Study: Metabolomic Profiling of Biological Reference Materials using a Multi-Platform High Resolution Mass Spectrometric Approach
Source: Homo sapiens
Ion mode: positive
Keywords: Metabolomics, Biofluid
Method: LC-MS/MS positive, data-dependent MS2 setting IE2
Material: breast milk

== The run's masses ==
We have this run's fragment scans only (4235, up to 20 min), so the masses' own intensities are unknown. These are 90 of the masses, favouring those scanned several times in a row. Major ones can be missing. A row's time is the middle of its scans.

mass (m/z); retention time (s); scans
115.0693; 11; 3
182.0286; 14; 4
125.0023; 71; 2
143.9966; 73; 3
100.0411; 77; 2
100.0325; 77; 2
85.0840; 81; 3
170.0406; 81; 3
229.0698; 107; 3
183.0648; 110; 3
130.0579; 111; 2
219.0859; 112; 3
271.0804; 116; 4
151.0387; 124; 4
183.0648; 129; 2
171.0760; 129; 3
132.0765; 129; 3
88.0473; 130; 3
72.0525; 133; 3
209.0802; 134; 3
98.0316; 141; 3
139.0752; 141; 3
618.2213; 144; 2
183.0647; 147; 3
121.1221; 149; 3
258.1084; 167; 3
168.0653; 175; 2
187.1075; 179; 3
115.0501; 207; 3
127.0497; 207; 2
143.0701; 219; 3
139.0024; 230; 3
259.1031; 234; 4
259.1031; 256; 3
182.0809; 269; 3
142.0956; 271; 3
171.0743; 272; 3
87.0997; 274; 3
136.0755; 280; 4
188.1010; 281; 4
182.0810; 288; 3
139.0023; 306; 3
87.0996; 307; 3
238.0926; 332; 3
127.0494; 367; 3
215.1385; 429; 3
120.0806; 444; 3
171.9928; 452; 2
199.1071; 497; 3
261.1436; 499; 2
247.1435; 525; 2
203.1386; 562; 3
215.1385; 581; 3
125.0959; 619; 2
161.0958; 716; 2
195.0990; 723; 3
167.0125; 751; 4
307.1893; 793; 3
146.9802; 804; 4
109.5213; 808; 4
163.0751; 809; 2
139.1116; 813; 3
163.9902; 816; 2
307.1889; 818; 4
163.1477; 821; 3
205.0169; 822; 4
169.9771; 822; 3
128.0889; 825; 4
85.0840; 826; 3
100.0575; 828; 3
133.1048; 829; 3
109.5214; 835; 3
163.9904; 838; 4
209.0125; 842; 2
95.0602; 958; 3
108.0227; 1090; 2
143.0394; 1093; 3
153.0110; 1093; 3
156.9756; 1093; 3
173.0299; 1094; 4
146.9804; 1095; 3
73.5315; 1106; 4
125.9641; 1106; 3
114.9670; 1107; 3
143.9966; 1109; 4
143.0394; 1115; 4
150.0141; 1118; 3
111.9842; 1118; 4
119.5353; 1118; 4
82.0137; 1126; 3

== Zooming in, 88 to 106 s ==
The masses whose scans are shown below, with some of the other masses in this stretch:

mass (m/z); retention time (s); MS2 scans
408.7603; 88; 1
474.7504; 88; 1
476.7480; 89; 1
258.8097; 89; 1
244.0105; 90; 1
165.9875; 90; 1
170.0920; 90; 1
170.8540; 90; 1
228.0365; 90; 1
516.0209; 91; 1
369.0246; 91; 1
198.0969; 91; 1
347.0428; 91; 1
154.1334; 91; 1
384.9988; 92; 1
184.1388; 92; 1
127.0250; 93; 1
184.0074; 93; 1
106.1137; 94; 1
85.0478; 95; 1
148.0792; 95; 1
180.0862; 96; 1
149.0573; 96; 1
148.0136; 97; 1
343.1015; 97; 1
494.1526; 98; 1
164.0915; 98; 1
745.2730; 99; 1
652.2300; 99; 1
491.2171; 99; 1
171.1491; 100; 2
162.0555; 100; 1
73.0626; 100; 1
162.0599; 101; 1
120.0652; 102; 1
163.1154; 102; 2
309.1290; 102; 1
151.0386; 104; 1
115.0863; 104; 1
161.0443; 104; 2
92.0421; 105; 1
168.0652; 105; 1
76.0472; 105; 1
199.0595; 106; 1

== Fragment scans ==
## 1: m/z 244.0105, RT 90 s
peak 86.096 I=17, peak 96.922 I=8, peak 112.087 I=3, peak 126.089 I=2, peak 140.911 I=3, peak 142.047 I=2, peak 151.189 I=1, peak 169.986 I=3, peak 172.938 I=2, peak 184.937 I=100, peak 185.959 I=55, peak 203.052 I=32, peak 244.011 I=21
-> Likely inorganic or metal-containing ion. (p = 0.80)

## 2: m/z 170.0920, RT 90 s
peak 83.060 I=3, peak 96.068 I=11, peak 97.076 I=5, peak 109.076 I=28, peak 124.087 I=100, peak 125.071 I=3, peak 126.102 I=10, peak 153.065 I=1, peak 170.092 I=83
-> Likely 1-Methyl-L-histidine, Cn1cnc(CC(N)C(=O)O)c1 (C7H11N3O2, [M+H]+). (p = 0.78). Likely class: Carboxylic acids and derivatives.
Ranked candidates for C7H11N3O2 [M+H]+:
1-Methyl-L-histidine, Cn1cnc(CC(N)C(=O)O)c1 (78%)
3-methylhistidine, Cn1cncc1CC(N)C(=O)O (4%)
not listed (18%)

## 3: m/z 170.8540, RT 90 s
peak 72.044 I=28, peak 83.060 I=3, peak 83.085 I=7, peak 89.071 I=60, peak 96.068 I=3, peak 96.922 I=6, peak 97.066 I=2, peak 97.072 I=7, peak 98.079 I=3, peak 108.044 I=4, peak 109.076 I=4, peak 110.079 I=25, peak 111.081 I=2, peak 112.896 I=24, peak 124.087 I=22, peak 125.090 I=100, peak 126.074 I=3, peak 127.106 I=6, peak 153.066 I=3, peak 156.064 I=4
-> Not annotated.

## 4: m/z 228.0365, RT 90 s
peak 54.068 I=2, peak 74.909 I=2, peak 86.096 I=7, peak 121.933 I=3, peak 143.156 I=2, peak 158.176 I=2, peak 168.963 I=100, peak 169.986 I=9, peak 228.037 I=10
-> Likely inorganic or metal-containing ion. (p = 0.80)

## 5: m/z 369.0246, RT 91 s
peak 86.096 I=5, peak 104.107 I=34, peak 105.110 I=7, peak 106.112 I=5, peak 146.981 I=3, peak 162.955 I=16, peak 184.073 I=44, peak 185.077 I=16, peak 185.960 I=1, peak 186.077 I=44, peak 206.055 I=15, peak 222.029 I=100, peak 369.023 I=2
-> Small ions: 104.107 C5H14NO+, 86.096 C5H12N+. Possible markers: 104.107 (choline).

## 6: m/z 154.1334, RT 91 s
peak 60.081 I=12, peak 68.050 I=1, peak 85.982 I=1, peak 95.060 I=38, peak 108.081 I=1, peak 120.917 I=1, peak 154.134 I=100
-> Tentatively 2-(1H-imidazol-5-yl)ethyl-trimethylazanium, C[N+](C)(C)CCc1cnc[nH]1 (C8H16N3, [M]+). (p = 0.64).
Ranked candidates for C8H16N3 [M]+:
2-(1H-imidazol-5-yl)ethyl-trimethylazanium, C[N+](C)(C)CCc1cnc[nH]1 (64%)
not listed (36%)

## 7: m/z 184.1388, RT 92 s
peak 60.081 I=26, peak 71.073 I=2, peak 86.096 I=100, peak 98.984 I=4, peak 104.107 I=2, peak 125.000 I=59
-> Unassigned.

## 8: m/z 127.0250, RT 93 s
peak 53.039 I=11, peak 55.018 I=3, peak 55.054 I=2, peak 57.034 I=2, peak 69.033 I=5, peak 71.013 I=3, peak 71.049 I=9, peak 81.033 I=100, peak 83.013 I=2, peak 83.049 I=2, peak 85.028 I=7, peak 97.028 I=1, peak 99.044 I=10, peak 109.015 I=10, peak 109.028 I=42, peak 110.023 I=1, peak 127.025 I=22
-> Small ions: 85.028 C4H5O2+, 81.033 C5H5O+, 69.033 C4H5O+, 53.039 C4H5+.

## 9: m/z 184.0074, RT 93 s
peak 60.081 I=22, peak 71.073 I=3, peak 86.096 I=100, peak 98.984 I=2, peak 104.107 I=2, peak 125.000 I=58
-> Not annotated.

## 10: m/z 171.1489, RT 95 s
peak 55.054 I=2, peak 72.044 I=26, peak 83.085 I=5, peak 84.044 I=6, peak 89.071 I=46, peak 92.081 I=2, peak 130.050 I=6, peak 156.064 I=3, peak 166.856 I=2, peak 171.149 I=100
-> Tentatively 3-Cyclohexyl-1,1-dimethylurea, CN(C)C(=O)NC1CCCCC1 or a related isomer (C9H18N2O, [M+H]+). (p = 0.57).
Ranked candidates for C9H18N2O [M+H]+:
3-Cyclohexyl-1,1-dimethylurea, CN(C)C(=O)NC1CCCCC1 (33%)
not listed (67%)

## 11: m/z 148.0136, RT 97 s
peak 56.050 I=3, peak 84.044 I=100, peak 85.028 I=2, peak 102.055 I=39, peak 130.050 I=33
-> Unassigned.

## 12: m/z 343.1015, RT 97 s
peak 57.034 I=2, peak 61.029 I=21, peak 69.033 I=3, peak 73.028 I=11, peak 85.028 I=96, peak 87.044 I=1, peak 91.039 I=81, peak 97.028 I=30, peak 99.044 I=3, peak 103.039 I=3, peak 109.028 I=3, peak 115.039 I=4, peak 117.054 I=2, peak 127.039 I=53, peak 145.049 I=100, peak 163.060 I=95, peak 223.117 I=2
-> Ion formula probably C15H19O9+. (p = 0.80)

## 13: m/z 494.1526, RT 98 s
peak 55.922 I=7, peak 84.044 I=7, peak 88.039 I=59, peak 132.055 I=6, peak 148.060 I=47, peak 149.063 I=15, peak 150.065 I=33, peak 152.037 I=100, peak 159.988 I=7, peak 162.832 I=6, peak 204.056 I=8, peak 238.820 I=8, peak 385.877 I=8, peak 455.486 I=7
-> Ranked ion formulas (unconfirmed): C23H25N3NaO8+ 0.43. Small ions: 148.060 C5H10NO4+, 88.039 C3H6NO2+, 84.044 C4H6NO+.

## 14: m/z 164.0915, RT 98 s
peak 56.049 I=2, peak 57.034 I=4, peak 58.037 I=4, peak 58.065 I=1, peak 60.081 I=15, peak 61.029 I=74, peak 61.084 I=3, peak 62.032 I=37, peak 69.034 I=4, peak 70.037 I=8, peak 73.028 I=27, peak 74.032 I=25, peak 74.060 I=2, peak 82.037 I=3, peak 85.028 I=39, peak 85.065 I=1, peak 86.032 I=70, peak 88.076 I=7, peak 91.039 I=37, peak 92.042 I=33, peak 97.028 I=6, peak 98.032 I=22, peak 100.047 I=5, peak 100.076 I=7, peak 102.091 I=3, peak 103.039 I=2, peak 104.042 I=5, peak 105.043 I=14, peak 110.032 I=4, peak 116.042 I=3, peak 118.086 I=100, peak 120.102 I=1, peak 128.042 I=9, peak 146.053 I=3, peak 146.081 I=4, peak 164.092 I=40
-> Composition C6H14NO4+; not identified further. (p = 0.99)

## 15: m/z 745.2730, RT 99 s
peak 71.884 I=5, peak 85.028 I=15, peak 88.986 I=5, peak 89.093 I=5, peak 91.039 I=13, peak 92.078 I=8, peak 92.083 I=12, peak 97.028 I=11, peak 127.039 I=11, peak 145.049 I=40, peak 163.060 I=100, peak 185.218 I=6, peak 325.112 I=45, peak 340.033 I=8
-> Ranked ion formulas (unconfirmed): C28H50NaO21+ 0.36. Small ions: 163.060 C6H11O5+, 127.039 C6H7O3+, 97.028 C5H5O2+, 91.039 C3H7O3+, 85.028 C4H5O2+. Possible markers: 163.060 (hexose oxonium).

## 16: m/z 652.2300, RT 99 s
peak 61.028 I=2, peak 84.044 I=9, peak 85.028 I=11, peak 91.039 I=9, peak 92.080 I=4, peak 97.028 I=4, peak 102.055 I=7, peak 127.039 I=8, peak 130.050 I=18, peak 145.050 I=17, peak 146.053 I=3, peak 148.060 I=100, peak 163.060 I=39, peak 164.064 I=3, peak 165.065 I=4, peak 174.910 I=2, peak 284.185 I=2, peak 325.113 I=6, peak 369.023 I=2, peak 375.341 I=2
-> Small ions: 163.060 C6H11O5+, 148.060 C5H10NO4+, 145.050 C6H9O4+, 130.050 C5H8NO3+, 85.028 C4H5O2+. Possible markers: 163.060 (hexose oxonium).

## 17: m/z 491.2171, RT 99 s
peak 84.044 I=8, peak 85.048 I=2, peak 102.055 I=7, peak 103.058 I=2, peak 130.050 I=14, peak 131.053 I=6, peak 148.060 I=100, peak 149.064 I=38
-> Small ions: 148.060 C5H10NO4+, 130.050 C5H8NO3+, 102.055 C4H8NO2+, 84.044 C4H6NO+.

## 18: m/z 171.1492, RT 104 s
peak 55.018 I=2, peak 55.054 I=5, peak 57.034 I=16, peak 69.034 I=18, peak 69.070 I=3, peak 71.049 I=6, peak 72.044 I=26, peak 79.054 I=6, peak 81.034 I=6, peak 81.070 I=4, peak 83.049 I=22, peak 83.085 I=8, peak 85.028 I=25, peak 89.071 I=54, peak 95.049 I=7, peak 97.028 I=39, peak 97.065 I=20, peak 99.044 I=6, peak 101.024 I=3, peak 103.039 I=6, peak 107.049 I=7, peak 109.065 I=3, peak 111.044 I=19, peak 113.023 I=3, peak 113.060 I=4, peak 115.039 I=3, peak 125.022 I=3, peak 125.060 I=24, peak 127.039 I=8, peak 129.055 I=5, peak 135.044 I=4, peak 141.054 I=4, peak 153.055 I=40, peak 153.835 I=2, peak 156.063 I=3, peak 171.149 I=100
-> Likely formula C9H18N2O ([M+H]+, ion C9H19N2O+). A better scan would help confirm this. (p = 0.71).
Ranked candidates for C9H18N2O [M+H]+:
3-Cyclohexyl-1,1-dimethylurea, CN(C)C(=O)NC1CCCCC1 (12%)
not listed (88%)

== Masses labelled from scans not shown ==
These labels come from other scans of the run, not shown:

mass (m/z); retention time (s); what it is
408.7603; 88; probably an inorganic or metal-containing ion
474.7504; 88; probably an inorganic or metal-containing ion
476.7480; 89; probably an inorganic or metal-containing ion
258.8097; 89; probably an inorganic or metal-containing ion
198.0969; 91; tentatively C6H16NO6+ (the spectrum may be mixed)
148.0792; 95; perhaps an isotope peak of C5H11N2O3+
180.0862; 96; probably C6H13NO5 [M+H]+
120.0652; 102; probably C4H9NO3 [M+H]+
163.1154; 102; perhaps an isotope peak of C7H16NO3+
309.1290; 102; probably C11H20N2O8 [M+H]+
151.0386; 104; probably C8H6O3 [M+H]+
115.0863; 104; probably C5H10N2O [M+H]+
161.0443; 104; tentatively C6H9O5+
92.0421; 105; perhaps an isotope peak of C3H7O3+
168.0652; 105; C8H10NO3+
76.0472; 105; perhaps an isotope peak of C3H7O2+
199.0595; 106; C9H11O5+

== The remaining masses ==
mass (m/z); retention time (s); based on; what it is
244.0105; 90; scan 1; probably an inorganic or metal-containing ion
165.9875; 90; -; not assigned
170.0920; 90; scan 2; likely 1-Methyl-L-histidine, C7H11N3O2 [M+H]+
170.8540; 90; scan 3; not assigned
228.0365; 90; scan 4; probably an inorganic or metal-containing ion
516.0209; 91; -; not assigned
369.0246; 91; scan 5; not assigned
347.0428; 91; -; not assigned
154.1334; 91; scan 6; tentatively 2-(1H-imidazol-5-yl)ethyl-trimethylazanium, C8H16N3 [M]+
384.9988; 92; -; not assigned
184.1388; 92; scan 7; not assigned
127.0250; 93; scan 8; not assigned
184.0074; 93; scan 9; not assigned
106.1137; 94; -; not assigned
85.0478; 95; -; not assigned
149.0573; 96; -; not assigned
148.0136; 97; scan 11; not assigned
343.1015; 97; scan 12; tentatively C15H19O9+
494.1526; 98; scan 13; not assigned
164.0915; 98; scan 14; C6H14NO4+
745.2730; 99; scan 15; not assigned
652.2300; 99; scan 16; not assigned
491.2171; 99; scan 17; not assigned
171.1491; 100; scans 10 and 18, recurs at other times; tentatively 3-Cyclohexyl-1,1-dimethylurea or an isomer, C9H18N2O [M+H]+ (perhaps background, or a peak's tail)
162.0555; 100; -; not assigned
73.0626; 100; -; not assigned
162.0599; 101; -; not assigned